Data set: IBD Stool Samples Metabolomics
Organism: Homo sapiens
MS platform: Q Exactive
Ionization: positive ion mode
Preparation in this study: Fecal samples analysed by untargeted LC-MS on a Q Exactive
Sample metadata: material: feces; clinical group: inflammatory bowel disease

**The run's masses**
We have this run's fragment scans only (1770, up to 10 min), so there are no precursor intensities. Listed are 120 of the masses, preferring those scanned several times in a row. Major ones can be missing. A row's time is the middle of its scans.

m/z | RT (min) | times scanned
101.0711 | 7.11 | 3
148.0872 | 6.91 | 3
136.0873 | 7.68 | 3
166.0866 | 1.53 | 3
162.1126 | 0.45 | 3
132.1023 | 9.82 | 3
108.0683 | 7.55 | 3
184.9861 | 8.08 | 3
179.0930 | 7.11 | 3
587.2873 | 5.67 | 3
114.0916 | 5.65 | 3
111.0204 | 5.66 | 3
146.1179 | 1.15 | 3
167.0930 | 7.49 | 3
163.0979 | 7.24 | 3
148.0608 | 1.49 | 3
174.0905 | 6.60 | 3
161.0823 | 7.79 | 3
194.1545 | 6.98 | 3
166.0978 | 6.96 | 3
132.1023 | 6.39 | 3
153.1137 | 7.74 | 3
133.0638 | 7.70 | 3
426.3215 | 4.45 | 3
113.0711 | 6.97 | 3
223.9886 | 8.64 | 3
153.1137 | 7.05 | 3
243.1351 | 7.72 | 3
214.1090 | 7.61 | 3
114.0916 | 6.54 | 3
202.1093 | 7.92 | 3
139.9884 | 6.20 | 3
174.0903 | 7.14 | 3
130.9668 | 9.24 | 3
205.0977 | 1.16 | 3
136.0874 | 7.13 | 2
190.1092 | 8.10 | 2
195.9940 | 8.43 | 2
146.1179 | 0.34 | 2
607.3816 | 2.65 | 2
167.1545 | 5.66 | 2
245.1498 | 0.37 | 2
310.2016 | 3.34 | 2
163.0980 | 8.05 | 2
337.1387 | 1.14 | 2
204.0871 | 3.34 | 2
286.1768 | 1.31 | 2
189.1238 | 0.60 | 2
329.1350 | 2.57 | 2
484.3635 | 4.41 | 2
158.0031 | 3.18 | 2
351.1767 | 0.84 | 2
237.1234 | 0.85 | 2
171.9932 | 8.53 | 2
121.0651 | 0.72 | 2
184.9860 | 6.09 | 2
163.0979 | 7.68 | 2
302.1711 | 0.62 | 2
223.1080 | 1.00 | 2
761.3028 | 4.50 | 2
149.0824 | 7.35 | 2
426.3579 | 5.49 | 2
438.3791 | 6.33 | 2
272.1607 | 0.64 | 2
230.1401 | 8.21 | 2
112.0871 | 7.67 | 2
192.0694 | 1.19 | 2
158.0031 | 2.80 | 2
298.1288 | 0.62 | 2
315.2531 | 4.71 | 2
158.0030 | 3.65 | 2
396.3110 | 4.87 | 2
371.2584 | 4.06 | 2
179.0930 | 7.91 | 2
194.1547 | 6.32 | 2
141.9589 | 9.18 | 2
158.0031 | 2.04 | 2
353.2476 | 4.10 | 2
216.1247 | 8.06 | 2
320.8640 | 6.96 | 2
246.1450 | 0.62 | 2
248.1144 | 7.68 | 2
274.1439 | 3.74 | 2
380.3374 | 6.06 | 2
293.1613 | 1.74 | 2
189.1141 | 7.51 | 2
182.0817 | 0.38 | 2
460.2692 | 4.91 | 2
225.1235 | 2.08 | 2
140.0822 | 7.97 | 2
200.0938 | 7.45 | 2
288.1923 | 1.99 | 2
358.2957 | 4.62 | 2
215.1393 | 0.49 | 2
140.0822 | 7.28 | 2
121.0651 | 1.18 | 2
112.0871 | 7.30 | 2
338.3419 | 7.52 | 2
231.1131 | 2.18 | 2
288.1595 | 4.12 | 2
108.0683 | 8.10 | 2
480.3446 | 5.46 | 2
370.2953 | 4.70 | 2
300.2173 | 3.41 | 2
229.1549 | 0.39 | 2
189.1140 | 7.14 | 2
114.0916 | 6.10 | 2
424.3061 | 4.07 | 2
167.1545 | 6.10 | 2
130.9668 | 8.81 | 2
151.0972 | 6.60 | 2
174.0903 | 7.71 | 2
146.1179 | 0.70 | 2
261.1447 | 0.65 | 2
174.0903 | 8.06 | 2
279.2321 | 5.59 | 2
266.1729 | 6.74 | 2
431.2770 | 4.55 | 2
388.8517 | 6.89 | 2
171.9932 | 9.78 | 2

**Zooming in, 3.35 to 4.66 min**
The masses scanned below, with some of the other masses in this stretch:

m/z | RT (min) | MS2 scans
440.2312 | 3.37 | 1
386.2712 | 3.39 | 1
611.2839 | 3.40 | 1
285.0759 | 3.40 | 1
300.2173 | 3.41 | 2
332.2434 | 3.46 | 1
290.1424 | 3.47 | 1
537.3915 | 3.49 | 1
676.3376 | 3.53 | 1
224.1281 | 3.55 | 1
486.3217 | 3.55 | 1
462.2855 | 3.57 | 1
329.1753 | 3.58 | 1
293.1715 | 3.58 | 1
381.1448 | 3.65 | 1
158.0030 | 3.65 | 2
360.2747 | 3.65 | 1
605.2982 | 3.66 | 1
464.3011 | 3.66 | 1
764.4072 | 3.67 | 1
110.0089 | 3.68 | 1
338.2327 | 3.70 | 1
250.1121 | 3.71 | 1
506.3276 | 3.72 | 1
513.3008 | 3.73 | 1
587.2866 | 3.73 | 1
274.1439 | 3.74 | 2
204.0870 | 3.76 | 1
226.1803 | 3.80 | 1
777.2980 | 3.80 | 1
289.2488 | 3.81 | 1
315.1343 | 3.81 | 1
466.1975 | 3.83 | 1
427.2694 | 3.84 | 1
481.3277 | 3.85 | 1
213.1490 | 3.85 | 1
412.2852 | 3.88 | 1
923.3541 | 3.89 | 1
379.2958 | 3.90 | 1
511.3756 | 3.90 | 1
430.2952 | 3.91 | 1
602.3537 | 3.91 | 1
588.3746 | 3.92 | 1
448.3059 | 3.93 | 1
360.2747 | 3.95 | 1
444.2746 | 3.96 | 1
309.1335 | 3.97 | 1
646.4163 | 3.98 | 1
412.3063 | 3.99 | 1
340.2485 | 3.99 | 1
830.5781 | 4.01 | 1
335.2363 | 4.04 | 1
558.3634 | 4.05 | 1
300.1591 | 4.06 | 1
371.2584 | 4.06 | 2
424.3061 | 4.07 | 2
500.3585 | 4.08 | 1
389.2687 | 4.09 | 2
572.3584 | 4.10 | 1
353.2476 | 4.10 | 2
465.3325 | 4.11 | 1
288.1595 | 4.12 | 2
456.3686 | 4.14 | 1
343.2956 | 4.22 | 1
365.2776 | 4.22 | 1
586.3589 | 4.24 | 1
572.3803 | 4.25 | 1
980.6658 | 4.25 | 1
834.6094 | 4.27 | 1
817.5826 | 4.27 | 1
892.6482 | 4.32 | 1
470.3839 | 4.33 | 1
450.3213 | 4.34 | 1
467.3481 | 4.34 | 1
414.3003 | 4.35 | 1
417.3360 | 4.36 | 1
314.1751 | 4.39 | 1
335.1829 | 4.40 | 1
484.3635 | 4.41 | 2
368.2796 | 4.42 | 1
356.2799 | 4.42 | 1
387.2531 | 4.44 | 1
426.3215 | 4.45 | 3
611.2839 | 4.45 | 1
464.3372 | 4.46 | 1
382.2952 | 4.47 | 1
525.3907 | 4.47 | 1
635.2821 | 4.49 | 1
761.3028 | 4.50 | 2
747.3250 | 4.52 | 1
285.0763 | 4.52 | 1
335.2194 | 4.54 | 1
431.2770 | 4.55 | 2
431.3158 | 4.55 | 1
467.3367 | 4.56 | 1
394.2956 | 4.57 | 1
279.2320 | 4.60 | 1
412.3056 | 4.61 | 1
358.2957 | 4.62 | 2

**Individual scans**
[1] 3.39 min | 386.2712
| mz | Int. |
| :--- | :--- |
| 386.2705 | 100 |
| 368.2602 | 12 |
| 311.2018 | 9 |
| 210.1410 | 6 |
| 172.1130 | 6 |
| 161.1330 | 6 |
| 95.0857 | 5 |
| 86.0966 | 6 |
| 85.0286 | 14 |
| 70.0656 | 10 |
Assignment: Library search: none. No formula scored well. Precursor loses H2O to 368.2602. Low-mass fragments fit 172.1130 C12H14N+, 161.1330 C12H17+, 95.0857 C7H11+, 86.0966 C5H12N+, 85.0286 C4H5O2+, 70.0656 C4H8N+. Commonly read as 86.0966 (leucine or isoleucine immonium), 70.0656 (proline immonium), though other structures fit.

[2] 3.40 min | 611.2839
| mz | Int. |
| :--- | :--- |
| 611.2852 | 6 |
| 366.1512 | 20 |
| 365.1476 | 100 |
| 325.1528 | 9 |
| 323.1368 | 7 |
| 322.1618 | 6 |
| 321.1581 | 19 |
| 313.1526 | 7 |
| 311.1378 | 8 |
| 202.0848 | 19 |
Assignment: Ion C33H40N4NaO6+, likely [M+Na]+ of C33H40N4O6; structure open. Likely class: Tetrapyrroles and derivatives.
Peak formulas, by exact mass: 202.0848: C10H13NNaO2+ | 311.1378: C16H20N2NaO3+ | 313.1526: C16H22N2NaO3+ | 321.1581: C18H22N2NaO2+ | 323.1368: C17H20N2NaO3+ | 325.1528: C17H22N2NaO3+ | 611.2852: precursor
Structure candidates for C33H40N4O6 [M+Na]+, most likely first: C=CC1=C(C)C(Cc2[nH]c(Cc3[nH]c(CC4NC(=O)C(C)=C4C=C)c(C)c3CCC(=O)O)c(CCC(=O)O)c2C)NC1=O: 0.46 | C=CC1=C(C)C(Cc2[nH]c(Cc3[nH]c(CC4NC(=O)C(C=C)=C4C)c(C)c3CCC(=O)O)c(CCC(=O)O)c2C)NC1=O (in silico): 0.04 | none of these: 0.50

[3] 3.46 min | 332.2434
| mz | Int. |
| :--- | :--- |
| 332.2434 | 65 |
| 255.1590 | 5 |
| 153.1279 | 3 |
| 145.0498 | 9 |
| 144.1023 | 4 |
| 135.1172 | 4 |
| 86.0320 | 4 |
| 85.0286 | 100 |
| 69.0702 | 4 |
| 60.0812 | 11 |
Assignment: Lipid: CAR 10:0;O (C17H33NO5, [M+H]+).
Peak formulas, by exact mass: 60.0812: C3H10N+ | 85.0286: C4H5O2+ | 144.1023: C7H14NO2+ | 145.0498: C6H9O4+ | 255.1590: C14H23O4+ | 332.2434: precursor

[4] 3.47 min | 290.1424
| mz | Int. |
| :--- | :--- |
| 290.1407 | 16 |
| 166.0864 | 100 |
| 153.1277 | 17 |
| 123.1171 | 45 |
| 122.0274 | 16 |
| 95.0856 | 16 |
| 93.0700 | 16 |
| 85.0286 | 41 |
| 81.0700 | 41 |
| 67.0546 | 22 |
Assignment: Ion C13H24NO4S+, likely [M+H]+ of C13H23NO4S; structure open. Likely class: Carboxylic acids and derivatives.
Peak formulas, by exact mass: 67.0546: C5H7+ | 81.0700: C6H9+ | 85.0286: C4H5O2+ | 93.0700: C7H9+ | 95.0856: C7H11+ | 122.0274: C3H8NO2S+ | 123.1171: C9H15+ | 153.1277: C10H17O+ | 166.0864: C9H12NO2+ | 290.1407: precursor

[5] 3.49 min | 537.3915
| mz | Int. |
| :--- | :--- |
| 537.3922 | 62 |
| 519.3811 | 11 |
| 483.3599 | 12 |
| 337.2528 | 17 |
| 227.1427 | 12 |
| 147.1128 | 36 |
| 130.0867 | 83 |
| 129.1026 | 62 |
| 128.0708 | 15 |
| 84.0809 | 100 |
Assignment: C30H52N2O6, [M+H]+: Lys-CA or an isomer (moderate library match). CC(CCC(=O)NC(CCCCN)C(=O)O)C1CCC2C3C(O)CC4CC(O)CCC4(C)C3CC(O)C12C Could also be Lys-bMCA (CC(CCC(=O)NC(CCCCN)C(=O)O)C1CCC2C3C(O)C(O)C4CC(O)CCC4(C)C3CCC12C).
Peak formulas, by exact mass: 84.0809: C5H10N+ | 128.0708: C6H10NO2+ | 129.1026: C6H13N2O+ | 130.0867: C6H12NO2+ | 147.1128: C6H15N2O2+ | 227.1427: C16H19O+ | 483.3599: C30H47N2O3+ (3 H2O lost) | 519.3811: C30H51N2O5+ (H2O lost) | 537.3922: precursor

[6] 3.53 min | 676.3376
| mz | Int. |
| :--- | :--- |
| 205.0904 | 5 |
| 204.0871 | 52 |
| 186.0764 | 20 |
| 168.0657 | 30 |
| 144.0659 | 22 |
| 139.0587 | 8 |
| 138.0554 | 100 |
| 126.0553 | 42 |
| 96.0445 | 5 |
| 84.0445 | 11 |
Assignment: Tentative composition C32H54NO12S+. Likely class: Steroids and steroid derivatives.
Peak formulas, by exact mass: 84.0445: C4H6NO+ | 96.0445: C5H6NO+ | 126.0553: C6H8NO2+ | 138.0554: C7H8NO2+ | 144.0659: C6H10NO3+ | 168.0657: C8H10NO3+ | 186.0764: C8H12NO4+ | 204.0871: C8H14NO5+

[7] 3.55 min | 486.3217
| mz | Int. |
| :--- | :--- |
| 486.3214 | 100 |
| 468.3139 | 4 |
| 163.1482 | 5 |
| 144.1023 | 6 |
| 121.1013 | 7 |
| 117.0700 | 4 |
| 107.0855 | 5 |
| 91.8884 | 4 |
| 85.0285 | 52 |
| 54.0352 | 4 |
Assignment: The ion is C29H44NO5+.
Peak formulas, by exact mass: 85.0285: C4H5O2+ | 107.0855: C8H11+ | 117.0700: C9H9+ | 121.1013: C9H13+ | 144.1023: C7H14NO2+ | 163.1482: C12H19+ | 486.3214: precursor

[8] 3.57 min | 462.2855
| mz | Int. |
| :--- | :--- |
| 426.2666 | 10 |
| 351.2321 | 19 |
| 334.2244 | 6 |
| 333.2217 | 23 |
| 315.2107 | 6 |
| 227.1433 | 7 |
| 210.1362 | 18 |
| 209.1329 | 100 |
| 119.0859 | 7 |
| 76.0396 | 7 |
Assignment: The ion is C26H40NO6+.
Peak formulas, by exact mass: 76.0396: C2H6NO2+ | 119.0859: C9H11+ | 209.1329: C16H17+ | 227.1433: C16H19O+ | 315.2107: C24H27+ | 333.2217: C24H29O+ | 351.2321: C24H31O2+

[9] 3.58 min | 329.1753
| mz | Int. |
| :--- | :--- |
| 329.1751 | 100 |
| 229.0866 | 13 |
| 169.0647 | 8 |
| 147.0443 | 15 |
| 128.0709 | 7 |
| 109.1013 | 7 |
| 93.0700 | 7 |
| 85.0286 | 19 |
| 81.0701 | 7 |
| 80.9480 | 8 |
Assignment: The ion is C20H25O4+.
Peak formulas, by exact mass: 81.0701: C6H9+ | 85.0286: C4H5O2+ | 93.0700: C7H9+ | 109.1013: C8H13+ | 147.0443: C9H7O2+ | 169.0647: C12H9O+ | 229.0866: C14H13O3+ | 329.1751: precursor

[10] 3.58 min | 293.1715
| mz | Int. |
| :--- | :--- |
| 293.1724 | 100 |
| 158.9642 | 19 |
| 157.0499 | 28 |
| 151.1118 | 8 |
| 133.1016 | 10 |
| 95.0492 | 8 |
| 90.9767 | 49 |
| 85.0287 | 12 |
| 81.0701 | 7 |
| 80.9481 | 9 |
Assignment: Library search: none. No formula scored well. Low-mass fragments fit 157.0499 C7H9O4+, 151.1118 C10H15O+, 95.0492 C6H7O+, 85.0287 C4H5O2+, 81.0701 C6H9+.

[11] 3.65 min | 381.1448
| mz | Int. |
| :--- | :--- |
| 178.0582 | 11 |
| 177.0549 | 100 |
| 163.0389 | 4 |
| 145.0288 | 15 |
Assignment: Likely COc1cc(C=CC(=O)NC(Cc2c[nH]c3ccccc23)C(=O)O)ccc1O or a close isomer (C21H20N2O5, [M+H]+).
Peak formulas, by exact mass: 145.0288: C9H5O2+ | 177.0549: C10H9O3+
Structure candidates for C21H20N2O5 [M+H]+, most likely first: COc1cc(C=CC(=O)NC(Cc2c[nH]c3ccccc23)C(=O)O)ccc1O: 0.45 | COc1cc(C=CC(=O)OC(=O)C(N)Cc2c[nH]c3ccccc23)ccc1O (in silico): 0.05 | none of these: 0.50

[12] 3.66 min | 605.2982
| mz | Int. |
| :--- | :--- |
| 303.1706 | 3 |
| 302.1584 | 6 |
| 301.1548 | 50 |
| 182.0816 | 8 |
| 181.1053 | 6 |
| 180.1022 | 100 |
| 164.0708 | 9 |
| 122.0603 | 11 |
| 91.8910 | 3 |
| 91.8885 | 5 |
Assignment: Ion C33H41N4O7+, likely [M+H]+ of C33H40N4O7; structure open. Likely class: Tetrapyrroles and derivatives.
Peak formulas, by exact mass: 122.0603: C7H8NO+ | 164.0708: C9H10NO2+ | 180.1022: C10H14NO2+ | 182.0816: C9H12NO3+ | 301.1548: C17H21N2O3+

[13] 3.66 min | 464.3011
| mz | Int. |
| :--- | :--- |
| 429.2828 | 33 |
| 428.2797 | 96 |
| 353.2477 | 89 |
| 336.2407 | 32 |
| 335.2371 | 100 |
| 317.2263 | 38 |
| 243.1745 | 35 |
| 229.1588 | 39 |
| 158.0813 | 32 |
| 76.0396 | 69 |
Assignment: Tentatively 7-oxo-glycodeoxycholate, CC(CCC(=O)NCC(=O)O)C1CCC2C3C(=O)CC4CC(O)CCC4(C)C3CC(O)C12C or a related isomer (C26H41NO6, [M+H]+). Likely class: Steroids and steroid derivatives.
Peak formulas, by exact mass: 76.0396: C2H6NO2+ | 158.0813: C7H12NO3+ | 229.1588: C16H21O+ | 243.1745: C17H23O+ | 317.2263: C24H29+ | 335.2371: C24H31O+ | 353.2477: C24H33O2+ | 428.2797: C26H38NO4+ (2 H2O lost)
Structure candidates for C26H41NO6 [M+H]+, most likely first: 7-oxo-glycodeoxycholate, CC(CCC(=O)NCC(=O)O)C1CCC2C3C(=O)CC4CC(O)CCC4(C)C3CC(O)C12C: 0.16 | none of these: 0.84

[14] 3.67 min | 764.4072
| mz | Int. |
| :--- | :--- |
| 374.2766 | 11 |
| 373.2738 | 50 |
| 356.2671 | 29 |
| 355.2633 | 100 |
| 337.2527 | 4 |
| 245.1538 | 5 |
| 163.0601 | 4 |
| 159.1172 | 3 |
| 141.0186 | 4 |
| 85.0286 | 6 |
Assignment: Ion C36H62NO16+, likely [M+NH4]+ of C36H58O16; structure open. Likely class: Steroids and steroid derivatives.
Peak formulas, by exact mass: 85.0286: C4H5O2+ | 245.1538: C16H21O2+ | 337.2527: C24H33O+ | 355.2633: C24H35O2+ | 373.2738: C24H37O3+
Structure candidates for C36H58O16 [M+NH4]+, most likely first: CC(CCC(=O)O)C1CCC2C3C(O)CC4CC(OC5OC(C(=O)O)C(O)C(OC6OC(CO)C(O)C(O)C6O)C5O)CCC4(C)C3CC(O)C12C (in silico): 0.06 | CC(CCC(=O)O)C1CCC2C3C(O)CC4CC(OC5OC(C(=O)O)C(OC6OC(CO)C(O)C(O)C6O)C(O)C5O)CCC4(C)C3CC(O)C12C (in silico): 0.05 | none of these: 0.89

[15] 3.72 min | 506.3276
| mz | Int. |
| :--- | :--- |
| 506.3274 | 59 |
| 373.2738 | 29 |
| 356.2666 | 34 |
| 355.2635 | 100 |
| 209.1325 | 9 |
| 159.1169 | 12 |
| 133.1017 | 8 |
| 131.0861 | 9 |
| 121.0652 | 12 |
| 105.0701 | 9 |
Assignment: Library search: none. No formula scored well. Low-mass fragments fit 159.1169 C12H15+, 133.1017 C10H13+, 131.0861 C10H11+, 121.0652 C8H9O+, 105.0701 C8H9+.

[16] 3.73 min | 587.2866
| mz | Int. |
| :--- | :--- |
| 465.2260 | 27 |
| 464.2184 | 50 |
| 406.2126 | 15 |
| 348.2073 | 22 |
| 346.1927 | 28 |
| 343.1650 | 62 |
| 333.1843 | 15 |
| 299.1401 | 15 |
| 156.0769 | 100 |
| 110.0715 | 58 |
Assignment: Tentative composition C33H39N4O6+.
Peak formulas, by exact mass: 110.0715: C5H8N3+ | 156.0769: C6H10N3O2+ | 299.1401: C17H19N2O3+ | 343.1650: C19H23N2O4+ | 346.1927: C22H24N3O+ | 348.2073: C22H26N3O+ | 406.2126: C24H28N3O3+ | 464.2184: C26H30N3O5+ | 465.2260: C26H31N3O5+•

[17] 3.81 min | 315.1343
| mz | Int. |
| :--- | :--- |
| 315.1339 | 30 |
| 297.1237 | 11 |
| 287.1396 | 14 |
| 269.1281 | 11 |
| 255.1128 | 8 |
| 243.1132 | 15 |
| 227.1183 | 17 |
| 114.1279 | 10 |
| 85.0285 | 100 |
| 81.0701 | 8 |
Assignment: The ion is C17H19N2O4+.
Peak formulas, by exact mass: 81.0701: C6H9+ | 85.0285: C4H5O2+ | 227.1183: C14H15N2O+ (C3H4O3 lost) | 243.1132: C14H15N2O2+ (C3H4O2 lost) | 255.1128: C15H15N2O2+ (C2H4O2 lost) | 269.1281: C16H17N2O2+ (CH2O2 lost) | 287.1396: C16H19N2O3+ (CO lost) | 297.1237: C17H17N2O3+ (H2O lost) | 315.1339: precursor

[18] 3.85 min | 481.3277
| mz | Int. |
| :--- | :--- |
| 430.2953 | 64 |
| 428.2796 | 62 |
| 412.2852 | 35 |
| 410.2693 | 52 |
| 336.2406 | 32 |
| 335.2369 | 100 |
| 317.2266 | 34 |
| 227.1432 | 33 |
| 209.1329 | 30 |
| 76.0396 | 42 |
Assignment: Ion C26H45N2O6+, likely [M+NH4]+ of C26H41NO6; structure open. Likely class: Steroids and steroid derivatives.
Peak formulas, by exact mass: 76.0396: C2H6NO2+ | 209.1329: C16H17+ | 227.1432: C16H19O+ | 317.2266: C24H29+ | 335.2369: C24H31O+ | 410.2693: C26H36NO3+ | 428.2796: C26H38NO4+ (2 H2O + NH3 lost)
Structure candidates for C26H41NO6 [M+NH4]+, most likely first: 7-oxo-glycodeoxycholate, CC(CCC(=O)NCC(=O)O)C1CCC2C3C(=O)CC4CC(O)CCC4(C)C3CC(O)C12C: 0.31 | none of these: 0.69

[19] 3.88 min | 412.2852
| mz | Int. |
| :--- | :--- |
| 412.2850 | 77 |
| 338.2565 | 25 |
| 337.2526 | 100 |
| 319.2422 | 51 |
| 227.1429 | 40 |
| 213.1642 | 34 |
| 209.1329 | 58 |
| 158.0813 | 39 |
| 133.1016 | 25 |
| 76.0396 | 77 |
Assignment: The ion is C26H38NO3+. Likely class: Steroids and steroid derivatives. Possibly formed in the source.
Peak formulas, by exact mass: 76.0396: C2H6NO2+ | 133.1016: C10H13+ | 158.0813: C7H12NO3+ | 209.1329: C16H17+ | 213.1642: C16H21+ | 227.1429: C16H19O+ | 319.2422: C24H31+ (C2H7NO3 lost) | 337.2526: C24H33O+ (C2H5NO2 lost) | 412.2850: precursor

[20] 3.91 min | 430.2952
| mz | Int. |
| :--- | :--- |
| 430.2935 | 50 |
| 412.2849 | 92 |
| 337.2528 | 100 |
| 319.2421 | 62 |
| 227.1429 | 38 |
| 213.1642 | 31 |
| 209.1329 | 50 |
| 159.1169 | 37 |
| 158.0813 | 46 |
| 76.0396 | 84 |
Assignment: The ion is C26H40NO4+. Likely class: Steroids and steroid derivatives.
Peak formulas, by exact mass: 76.0396: C2H6NO2+ | 158.0813: C7H12NO3+ | 159.1169: C12H15+ | 209.1329: C16H17+ | 213.1642: C16H21+ | 227.1429: C16H19O+ | 319.2421: C24H31+ | 337.2528: C24H33O+ (C2H7NO3 lost) | 412.2849: C26H38NO3+ (H2O lost) | 430.2935: precursor

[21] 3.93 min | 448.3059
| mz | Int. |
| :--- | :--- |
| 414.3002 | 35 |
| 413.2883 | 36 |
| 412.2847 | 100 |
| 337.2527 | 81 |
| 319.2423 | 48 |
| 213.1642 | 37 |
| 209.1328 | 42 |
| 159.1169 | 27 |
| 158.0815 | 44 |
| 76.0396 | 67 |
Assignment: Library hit: glycocholic acid; C26H43NO6; [M+H-H2O]+; CC(CCC(O)=NCC(=O)O)C1CCC2C3C(O)CC4CC(O)CCC4(C)C3CC(O)C12C.
Peak formulas, by exact mass: 76.0396: C2H6NO2+ | 158.0815: C7H12NO3+ | 159.1169: C12H15+ | 209.1328: C16H17+ | 213.1642: C16H21+ | 319.2423: C24H31+ | 337.2527: C24H33O+ | 412.2847: C26H38NO3+ (2 H2O lost)

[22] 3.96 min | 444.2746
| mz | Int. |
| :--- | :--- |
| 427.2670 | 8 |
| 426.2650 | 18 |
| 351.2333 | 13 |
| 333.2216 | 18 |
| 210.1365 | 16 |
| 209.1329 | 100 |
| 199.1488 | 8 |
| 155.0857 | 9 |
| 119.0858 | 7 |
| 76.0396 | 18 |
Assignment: The ion is C26H38NO5+. Likely class: Steroids and steroid derivatives.
Peak formulas, by exact mass: 76.0396: C2H6NO2+ | 119.0858: C9H11+ | 155.0857: C12H11+ | 199.1488: C15H19+ | 209.1329: C16H17+ | 333.2216: C24H29O+ | 351.2333: C24H31O2+ (C2H7NO3 lost) | 426.2650: C26H36NO4+ (H2O lost)

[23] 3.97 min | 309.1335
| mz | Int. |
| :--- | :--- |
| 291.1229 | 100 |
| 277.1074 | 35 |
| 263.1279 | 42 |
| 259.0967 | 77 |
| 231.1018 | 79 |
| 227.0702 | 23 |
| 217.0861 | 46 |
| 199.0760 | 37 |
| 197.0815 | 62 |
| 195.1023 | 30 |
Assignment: Ion C16H21O6+, likely [M+H]+ of C16H20O6; structure open.
Peak formulas, by exact mass: 195.1023: C11H15O3+ | 197.0815: C10H13O4+ | 199.0760: C13H11O2+ | 217.0861: C13H13O3+ (C3H8O3 lost) | 227.0702: C14H11O3+ | 231.1018: C14H15O3+ (C2H6O3 lost) | 259.0967: C15H15O4+ | 263.1279: C15H19O4+ (CH2O2 lost) | 277.1074: C15H17O5+ (CH4O lost) | 291.1229: C16H19O5+ (H2O lost)

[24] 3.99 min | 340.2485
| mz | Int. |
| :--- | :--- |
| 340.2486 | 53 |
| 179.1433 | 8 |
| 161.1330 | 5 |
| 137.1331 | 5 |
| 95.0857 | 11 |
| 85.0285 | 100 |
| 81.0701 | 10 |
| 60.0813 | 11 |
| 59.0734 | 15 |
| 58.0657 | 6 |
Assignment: Probably CAR 12:2, C19H33NO4, as [M+H]+.
Peak formulas, by exact mass: 58.0657: C3H8N+ | 60.0813: C3H10N+ | 81.0701: C6H9+ | 85.0285: C4H5O2+ | 95.0857: C7H11+ | 137.1331: C10H17+ | 161.1330: C12H17+ | 179.1433: C12H19O+ | 340.2486: precursor

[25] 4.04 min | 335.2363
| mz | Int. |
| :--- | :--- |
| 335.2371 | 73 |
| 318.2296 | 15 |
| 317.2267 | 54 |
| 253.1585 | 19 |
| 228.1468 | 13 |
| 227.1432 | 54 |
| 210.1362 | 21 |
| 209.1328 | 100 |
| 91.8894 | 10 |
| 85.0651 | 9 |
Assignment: Tentative composition C24H31O+. Possibly formed in the source.
Peak formulas, by exact mass: 85.0651: C5H9O+ | 209.1328: C16H17+ | 227.1432: C16H19O+ | 253.1585: C18H21O+ (C6H10 lost) | 317.2267: C24H29+ (H2O lost) | 335.2371: precursor

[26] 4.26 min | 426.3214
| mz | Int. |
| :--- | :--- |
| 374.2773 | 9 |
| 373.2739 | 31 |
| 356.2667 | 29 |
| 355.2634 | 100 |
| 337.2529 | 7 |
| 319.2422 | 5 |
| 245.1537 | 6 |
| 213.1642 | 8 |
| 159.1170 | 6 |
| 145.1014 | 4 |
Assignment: [M+NH4]+ of cholic acid (C24H40O5); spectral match. CC(CCC(=O)O)C1CCC2C3C(O)CC4CC(O)CCC4(C)C3CC(O)C12C.
Peak formulas, by exact mass: 145.1014: C11H13+ | 159.1170: C12H15+ | 213.1642: C16H21+ | 337.2529: C24H33O+ | 355.2634: C24H35O2+ | 373.2739: C24H37O3+ (2 H2O + NH3 lost)

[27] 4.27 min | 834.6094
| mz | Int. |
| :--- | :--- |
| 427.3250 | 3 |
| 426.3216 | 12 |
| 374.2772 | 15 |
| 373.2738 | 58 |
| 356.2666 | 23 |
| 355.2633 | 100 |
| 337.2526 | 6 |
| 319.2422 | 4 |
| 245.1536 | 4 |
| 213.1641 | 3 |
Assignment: The ion is C48H84NO10+.
Peak formulas, by exact mass: 245.1536: C16H21O2+ | 319.2422: C24H31+ | 337.2526: C24H33O+ | 355.2633: C24H35O2+ | 373.2738: C24H37O3+ | 426.3216: C24H44NO5+

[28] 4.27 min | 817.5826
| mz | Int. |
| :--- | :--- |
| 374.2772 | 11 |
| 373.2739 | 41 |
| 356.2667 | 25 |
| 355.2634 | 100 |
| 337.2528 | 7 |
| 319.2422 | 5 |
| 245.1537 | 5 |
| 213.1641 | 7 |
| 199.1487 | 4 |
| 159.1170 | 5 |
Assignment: The ion is C48H81O10+.
Peak formulas, by exact mass: 159.1170: C12H15+ | 213.1641: C16H21+ | 245.1537: C16H21O2+ | 319.2422: C24H31+ | 337.2528: C24H33O+ | 355.2634: C24H35O2+ | 373.2739: C24H37O3+

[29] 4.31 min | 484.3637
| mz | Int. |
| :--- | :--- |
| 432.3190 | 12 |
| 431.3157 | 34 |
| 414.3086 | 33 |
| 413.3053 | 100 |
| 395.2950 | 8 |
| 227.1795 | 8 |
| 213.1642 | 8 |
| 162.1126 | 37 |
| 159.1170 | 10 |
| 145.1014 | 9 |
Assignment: The ion is C27H50NO6+.
Peak formulas, by exact mass: 145.1014: C11H13+ | 159.1170: C12H15+ | 162.1126: C7H16NO3+ | 213.1642: C16H21+ | 227.1795: C17H23+ | 395.2950: C27H39O2+ | 413.3053: C27H41O3+ | 431.3157: C27H43O4+ (2 H2O + NH3 lost)

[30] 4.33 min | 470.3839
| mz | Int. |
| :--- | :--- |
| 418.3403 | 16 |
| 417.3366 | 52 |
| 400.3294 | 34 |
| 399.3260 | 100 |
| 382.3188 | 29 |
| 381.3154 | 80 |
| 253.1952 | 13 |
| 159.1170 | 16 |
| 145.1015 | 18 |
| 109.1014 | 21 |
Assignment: Ion C27H52NO5+, likely [M+NH4]+ of C27H48O5; structure open. Likely class: Steroids and steroid derivatives.
Peak formulas, by exact mass: 109.1014: C8H13+ | 145.1015: C11H13+ | 159.1170: C12H15+ | 253.1952: C19H25+ | 381.3154: C27H41O+ | 399.3260: C27H43O2+ | 417.3366: C27H45O3+ (2 H2O + NH3 lost)
Structure candidates for C27H48O5 [M+NH4]+, most likely first: 5beta-Bufol, CC(CCCC(C)(O)CO)C1CCC2C3C(O)CC4CC(O)CCC4(C)C3CC(O)C12C: 0.14 | 5b-Cholestane-3a,7a,12a,24,25-pentol, CC(CCC(O)C(C)(C)O)C1CCC2C3C(O)CC4CC(O)CCC4(C)C3CC(O)C12C: 0.08 | 5b-Cholestane-3a,7a,12a,23R,25-pentol, CC(CC(O)CC(C)(C)O)C1CCC2C3C(O)CC4CC(O)CCC4(C)C3CC(O)C12C: 0.05 | 5beta-cholestane-3alpha,7alpha,12alpha,24,26-pentol, CC(CO)C(O)CCC(C)C1CCC2C3C(O)CC4CC(O)CCC4(C)C3CC(O)C12C: 0.04 | none of these: 0.69

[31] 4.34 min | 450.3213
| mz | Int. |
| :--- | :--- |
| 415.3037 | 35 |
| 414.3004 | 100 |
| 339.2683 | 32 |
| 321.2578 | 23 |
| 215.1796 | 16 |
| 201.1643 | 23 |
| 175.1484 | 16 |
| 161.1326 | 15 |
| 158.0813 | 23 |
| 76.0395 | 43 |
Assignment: C26H43NO5, seen as [M+H]+. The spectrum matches Glycoursodeoxycholic acid, C12(C)CCC(O)CC1CC(O)C1C2CCC2(C)C(C(C)CCC(=O)NCC(=O)O)CCC12 (MSI level 2). Isomers are not excluded.
Peak formulas, by exact mass: 76.0395: C2H6NO2+ | 158.0813: C7H12NO3+ | 161.1326: C12H17+ | 175.1484: C13H19+ | 201.1643: C15H21+ | 215.1796: C16H23+ | 321.2578: C24H33+ | 339.2683: C24H35O+ | 414.3004: C26H40NO3+ (2 H2O lost)

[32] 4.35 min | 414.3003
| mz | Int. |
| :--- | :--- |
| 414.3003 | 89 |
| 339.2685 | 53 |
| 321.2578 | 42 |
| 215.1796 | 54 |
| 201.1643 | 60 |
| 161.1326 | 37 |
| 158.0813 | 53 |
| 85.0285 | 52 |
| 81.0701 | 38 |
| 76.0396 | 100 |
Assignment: Comes out with scan 31, and together they fit one molecule, C26H43NO5, as [M+H]+ there and [M+H-2H2O]+ here. So this ion is probably C26H40NO3+.
Peak formulas, by exact mass: 76.0396: C2H6NO2+ | 81.0701: C6H9+ | 85.0285: C4H5O2+ | 158.0813: C7H12NO3+ | 161.1326: C12H17+ | 201.1643: C15H21+ | 215.1796: C16H23+ | 321.2578: C24H33+ (C2H7NO3 lost) | 339.2685: C24H35O+ (C2H5NO2 lost) | 414.3003: precursor

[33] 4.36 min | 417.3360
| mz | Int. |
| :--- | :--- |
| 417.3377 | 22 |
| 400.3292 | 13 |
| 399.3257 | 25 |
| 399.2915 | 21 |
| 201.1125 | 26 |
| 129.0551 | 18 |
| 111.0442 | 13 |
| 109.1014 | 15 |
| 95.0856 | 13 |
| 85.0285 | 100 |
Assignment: The ion is C27H45O3+.
Peak formulas, by exact mass: 85.0285: C4H5O2+ | 95.0856: C7H11+ | 109.1014: C8H13+ | 111.0442: C6H7O2+ | 129.0551: C6H9O3+ | 399.3257: C27H43O2+ (H2O lost) | 417.3377: precursor

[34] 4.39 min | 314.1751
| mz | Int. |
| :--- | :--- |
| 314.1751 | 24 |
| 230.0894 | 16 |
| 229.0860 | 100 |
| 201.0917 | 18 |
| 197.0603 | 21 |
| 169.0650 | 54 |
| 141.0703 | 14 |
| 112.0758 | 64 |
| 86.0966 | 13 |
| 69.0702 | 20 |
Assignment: The ion is C19H24NO3+. Likely class: Phenols.
Peak formulas, by exact mass: 69.0702: C5H9+ | 86.0966: C5H12N+ | 112.0758: C6H10NO+ | 141.0703: C11H9+ | 169.0650: C12H9O+ | 197.0603: C13H9O2+ | 201.0917: C13H13O2+ | 229.0860: C14H13O3+ (C5H11N lost) | 314.1751: precursor

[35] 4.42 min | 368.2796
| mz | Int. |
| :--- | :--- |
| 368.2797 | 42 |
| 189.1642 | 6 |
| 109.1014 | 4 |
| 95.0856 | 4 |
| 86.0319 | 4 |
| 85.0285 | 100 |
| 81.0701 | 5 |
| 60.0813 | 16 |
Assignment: Fragments are those of a acylcarnitine. Mass fits CAR 14:2, C21H37NO4, as [M+H]+.
Peak formulas, by exact mass: 60.0813: C3H10N+ | 81.0701: C6H9+ | 85.0285: C4H5O2+ | 189.1642: C14H21+ | 368.2797: precursor

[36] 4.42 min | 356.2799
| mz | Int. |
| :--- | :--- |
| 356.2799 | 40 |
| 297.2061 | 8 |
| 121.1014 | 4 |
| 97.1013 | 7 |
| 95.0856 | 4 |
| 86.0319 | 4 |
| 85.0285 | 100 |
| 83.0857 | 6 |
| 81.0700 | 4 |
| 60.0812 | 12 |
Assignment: Fragments are those of a acylcarnitine. Mass fits CAR 13:1, C20H37NO4, as [M+H]+. The chain is known only by its carbons and double bonds.
Peak formulas, by exact mass: 60.0812: C3H10N+ | 81.0700: C6H9+ | 83.0857: C6H11+ | 85.0285: C4H5O2+ | 95.0856: C7H11+ | 97.1013: C7H13+ | 121.1014: C9H13+ | 297.2061: C17H29O4+ (C3H9N lost) | 356.2799: precursor

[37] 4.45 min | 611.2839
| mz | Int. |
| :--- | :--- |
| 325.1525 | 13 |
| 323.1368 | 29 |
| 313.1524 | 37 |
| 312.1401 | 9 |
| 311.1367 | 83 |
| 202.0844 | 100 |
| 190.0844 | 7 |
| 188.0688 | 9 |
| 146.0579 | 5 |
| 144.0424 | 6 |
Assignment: Ion C33H40N4NaO6+, likely [M+Na]+ of C33H40N4O6; structure open. Likely class: Tetrapyrroles and derivatives.
Peak formulas, by exact mass: 144.0424: C7H7NNaO+ | 146.0579: C7H9NNaO+ | 188.0688: C9H11NNaO2+ | 190.0844: C9H13NNaO2+ | 202.0844: C10H13NNaO2+ | 325.1525: C17H22N2NaO3+
Structure candidates for C33H40N4O6 [M+Na]+, most likely first: C=CC1=C(C)C(Cc2[nH]c(Cc3[nH]c(CC4NC(=O)C(C)=C4C=C)c(C)c3CCC(=O)O)c(CCC(=O)O)c2C)NC1=O: 0.30 | C=CC1=C(C)C(Cc2[nH]c(Cc3[nH]c(CC4NC(=O)C(C=C)=C4C)c(C)c3CCC(=O)O)c(CCC(=O)O)c2C)NC1=O (in silico): 0.07 | none of these: 0.63

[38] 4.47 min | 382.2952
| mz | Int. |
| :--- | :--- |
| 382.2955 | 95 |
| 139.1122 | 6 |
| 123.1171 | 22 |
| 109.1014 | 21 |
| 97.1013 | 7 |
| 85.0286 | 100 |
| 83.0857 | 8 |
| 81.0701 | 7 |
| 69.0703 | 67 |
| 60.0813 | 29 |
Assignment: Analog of CAR 18:2; mass difference -42.0470, -C3H6. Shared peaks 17, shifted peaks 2. So [M+H]+ of C22H39NO4. Suggests C3H6 fewer (shorter chain). The scaffold is a hypothesis.
Peak formulas, by exact mass: 60.0813: C3H10N+ | 69.0703: C5H9+ | 81.0701: C6H9+ | 83.0857: C6H11+ | 85.0286: C4H5O2+ | 97.1013: C7H13+ | 109.1014: C8H13+ | 123.1171: C9H15+ | 382.2955: precursor

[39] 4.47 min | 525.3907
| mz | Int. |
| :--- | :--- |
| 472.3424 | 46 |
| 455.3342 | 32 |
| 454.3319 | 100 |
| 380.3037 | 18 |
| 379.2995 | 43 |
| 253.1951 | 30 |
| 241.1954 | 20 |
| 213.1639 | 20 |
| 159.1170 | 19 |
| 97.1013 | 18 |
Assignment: Level 3: related to the [M+NH4]+ ion of trihydroxycholestanoic acid, CC(CCCC(C)C1CCC2C3C(O)CC4CC(O)CCC4(C)C3CC(O)C12C)C(=O)O, with +C2H3NO (+57.0215 Da). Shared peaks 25, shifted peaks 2. Ion C29H53N2O6+, neutral C29H49NO6. The scaffold is a hypothesis.
Peak formulas, by exact mass: 97.1013: C7H13+ | 159.1170: C12H15+ | 213.1639: C16H21+ | 241.1954: C18H25+ | 253.1951: C19H25+ | 379.2995: C27H39O+ | 454.3319: C29H44NO3+ | 472.3424: C29H46NO4+ (2 H2O + NH3 lost)

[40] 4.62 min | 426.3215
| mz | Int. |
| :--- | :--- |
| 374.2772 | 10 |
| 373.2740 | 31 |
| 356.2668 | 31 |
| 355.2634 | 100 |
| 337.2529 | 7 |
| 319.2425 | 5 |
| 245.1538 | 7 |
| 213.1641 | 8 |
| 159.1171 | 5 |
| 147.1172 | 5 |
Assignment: Level 2: cholic acid | C24H40O5 | [M+NH4]+ | CC(CCC(=O)O)C1CCC2C3C(O)CC4CC(O)CCC4(C)C3CC(O)C12C.
Peak formulas, by exact mass: 147.1172: C11H15+ | 159.1171: C12H15+ | 213.1641: C16H21+ | 337.2529: C24H33O+ | 355.2634: C24H35O2+ | 373.2740: C24H37O3+ (2 H2O + NH3 lost)

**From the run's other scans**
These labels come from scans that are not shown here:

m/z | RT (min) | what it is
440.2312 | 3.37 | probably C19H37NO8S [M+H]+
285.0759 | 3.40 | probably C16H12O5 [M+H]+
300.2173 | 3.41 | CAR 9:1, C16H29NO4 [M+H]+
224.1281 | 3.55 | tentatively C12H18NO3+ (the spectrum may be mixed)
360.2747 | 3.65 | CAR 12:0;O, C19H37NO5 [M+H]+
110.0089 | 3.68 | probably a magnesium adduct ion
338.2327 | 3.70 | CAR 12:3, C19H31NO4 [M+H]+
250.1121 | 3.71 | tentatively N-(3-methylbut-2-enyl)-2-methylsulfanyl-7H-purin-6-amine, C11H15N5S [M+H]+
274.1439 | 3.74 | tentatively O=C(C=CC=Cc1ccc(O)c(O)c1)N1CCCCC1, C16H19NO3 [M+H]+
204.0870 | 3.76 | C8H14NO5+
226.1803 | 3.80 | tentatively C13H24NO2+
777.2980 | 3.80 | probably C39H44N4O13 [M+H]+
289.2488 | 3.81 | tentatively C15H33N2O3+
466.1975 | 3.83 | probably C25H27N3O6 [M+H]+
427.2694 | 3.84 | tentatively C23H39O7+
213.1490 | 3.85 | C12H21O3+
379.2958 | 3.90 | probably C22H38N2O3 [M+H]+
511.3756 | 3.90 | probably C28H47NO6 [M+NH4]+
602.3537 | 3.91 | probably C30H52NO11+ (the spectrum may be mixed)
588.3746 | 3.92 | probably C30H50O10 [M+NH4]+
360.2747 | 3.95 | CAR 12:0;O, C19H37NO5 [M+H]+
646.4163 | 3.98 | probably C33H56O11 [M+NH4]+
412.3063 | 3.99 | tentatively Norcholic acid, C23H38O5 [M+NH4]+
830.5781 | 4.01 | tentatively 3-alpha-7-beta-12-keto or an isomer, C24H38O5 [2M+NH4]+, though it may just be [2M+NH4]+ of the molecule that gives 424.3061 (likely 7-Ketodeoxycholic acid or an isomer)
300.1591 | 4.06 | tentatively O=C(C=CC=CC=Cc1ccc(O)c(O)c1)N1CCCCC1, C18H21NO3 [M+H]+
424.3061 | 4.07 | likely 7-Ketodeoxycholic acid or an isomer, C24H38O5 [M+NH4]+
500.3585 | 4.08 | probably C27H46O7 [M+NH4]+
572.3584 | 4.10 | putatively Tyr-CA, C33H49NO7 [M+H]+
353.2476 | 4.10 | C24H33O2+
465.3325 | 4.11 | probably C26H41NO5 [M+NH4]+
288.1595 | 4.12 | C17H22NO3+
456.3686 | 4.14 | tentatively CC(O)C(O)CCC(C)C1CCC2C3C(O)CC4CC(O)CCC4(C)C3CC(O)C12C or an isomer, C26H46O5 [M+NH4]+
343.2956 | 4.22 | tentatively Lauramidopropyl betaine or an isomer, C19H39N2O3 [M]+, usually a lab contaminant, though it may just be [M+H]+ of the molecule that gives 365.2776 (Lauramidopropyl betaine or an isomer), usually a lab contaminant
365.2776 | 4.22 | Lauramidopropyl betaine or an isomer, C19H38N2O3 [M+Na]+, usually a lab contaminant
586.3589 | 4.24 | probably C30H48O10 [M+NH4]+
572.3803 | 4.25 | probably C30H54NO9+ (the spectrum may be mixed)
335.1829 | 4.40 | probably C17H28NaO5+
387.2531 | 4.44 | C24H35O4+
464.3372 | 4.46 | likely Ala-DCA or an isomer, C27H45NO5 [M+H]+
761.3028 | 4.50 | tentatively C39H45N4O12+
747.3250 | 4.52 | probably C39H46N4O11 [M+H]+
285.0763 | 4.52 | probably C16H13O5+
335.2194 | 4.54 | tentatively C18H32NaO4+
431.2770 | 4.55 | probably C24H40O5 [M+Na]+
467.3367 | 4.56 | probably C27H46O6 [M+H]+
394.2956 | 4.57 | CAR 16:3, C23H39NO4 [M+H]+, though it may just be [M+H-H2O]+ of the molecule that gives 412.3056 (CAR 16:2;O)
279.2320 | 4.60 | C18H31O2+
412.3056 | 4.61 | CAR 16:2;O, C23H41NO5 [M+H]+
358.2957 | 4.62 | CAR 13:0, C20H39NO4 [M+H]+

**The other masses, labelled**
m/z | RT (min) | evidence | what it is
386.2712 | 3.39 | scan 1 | unlabelled
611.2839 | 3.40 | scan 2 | probably C33H40N4O6 [M+Na]+
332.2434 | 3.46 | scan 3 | CAR 10:0;O, C17H33NO5 [M+H]+
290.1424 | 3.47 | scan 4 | probably C13H23NO4S [M+H]+
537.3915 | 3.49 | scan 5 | tentatively Lys-CA or an isomer, C30H52N2O6 [M+H]+
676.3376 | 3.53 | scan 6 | tentatively C32H54NO12S+
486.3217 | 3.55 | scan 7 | C29H44NO5+
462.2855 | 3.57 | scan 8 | C26H40NO6+
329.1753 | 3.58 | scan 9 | C20H25O4+
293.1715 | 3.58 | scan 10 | unlabelled
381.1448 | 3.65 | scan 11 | likely COc1cc(C=CC(=O)NC(Cc2c[nH]c3ccccc23)C(=O)O)ccc1O or an isomer, C21H20N2O5 [M+H]+
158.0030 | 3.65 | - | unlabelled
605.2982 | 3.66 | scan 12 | probably C33H40N4O7 [M+H]+
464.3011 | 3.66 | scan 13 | tentatively 7-oxo-glycodeoxycholate or an isomer, C26H41NO6 [M+H]+
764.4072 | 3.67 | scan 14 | probably C36H58O16 [M+NH4]+
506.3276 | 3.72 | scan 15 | unlabelled
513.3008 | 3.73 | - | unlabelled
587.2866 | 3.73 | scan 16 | tentatively C33H39N4O6+
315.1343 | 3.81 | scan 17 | C17H19N2O4+
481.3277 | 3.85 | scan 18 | probably C26H41NO6 [M+NH4]+
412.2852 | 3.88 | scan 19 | C26H38NO3+
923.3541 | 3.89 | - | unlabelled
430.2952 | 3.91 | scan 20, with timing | probably [M+H-2H2O]+ of the molecule that gives 448.3059 (putatively glycocholic acid)
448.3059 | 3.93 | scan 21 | putatively glycocholic acid, C26H43NO6 [M+H-H2O]+
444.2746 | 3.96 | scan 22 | C26H38NO5+
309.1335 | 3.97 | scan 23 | probably C16H20O6 [M+H]+
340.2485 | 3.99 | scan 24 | likely CAR 12:2, C19H33NO4 [M+H]+
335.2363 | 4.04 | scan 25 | tentatively C24H31O+
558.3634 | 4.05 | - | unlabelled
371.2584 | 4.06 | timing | probably [M+H-2H2O]+ of the molecule that gives 424.3061 (likely 7-Ketodeoxycholic acid or an isomer)
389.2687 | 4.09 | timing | probably [M+H-H2O]+ of the molecule that gives 424.3061 (likely 7-Ketodeoxycholic acid or an isomer)
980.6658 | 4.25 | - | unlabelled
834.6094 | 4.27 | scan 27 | C48H84NO10+
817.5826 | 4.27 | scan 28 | C48H81O10+
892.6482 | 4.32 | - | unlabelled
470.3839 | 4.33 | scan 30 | probably C27H48O5 [M+NH4]+
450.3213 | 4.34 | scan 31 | putatively Glycoursodeoxycholic acid, C26H43NO5 [M+H]+
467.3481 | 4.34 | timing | probably [M+NH4]+ of the molecule that gives 450.3213 (putatively Glycoursodeoxycholic acid)
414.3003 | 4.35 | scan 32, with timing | probably [M+H-2H2O]+ of the molecule that gives 450.3213 (putatively Glycoursodeoxycholic acid)
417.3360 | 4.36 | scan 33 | C27H45O3+
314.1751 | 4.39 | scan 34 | C19H24NO3+
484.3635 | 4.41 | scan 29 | C27H50NO6+
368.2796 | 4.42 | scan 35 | CAR 14:2, C21H37NO4 [M+H]+
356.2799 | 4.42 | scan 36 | CAR 13:1, C20H37NO4 [M+H]+
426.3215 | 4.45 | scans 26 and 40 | putatively cholic acid, C24H40O5 [M+NH4]+
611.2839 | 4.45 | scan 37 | probably C33H40N4O6 [M+Na]+
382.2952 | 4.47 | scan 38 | probably C22H39NO4 [M+H]+
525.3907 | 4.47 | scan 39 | probably C29H49NO6 [M+NH4]+
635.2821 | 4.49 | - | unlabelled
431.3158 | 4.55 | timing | probably [M+H-2H2O]+ of the molecule that gives 467.3367 (C27H46O6)

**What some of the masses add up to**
- At 3.93 min, 2 masses probably come from one molecule, putatively glycocholic acid (C26H43NO6): 448.3059 [M+H-H2O]+ and 430.2952 [M+H-2H2O]+.
- At 4.07 min, 3 masses probably come from one molecule, likely 7-Ketodeoxycholic acid or an isomer (C24H38O5): 424.3061 [M+NH4]+, 389.2687 [M+H-H2O]+ and 371.2584 [M+H-2H2O]+.
- At 4.34 min, 3 masses probably come from one molecule, putatively Glycoursodeoxycholic acid (C26H43NO5): 450.3213 [M+H]+, 467.3481 [M+NH4]+ and 414.3003 [M+H-2H2O]+.
- At 4.56 min, 2 masses probably come from one molecule, C27H46O6: 467.3367 [M+H]+ and 431.3158 [M+H-2H2O]+.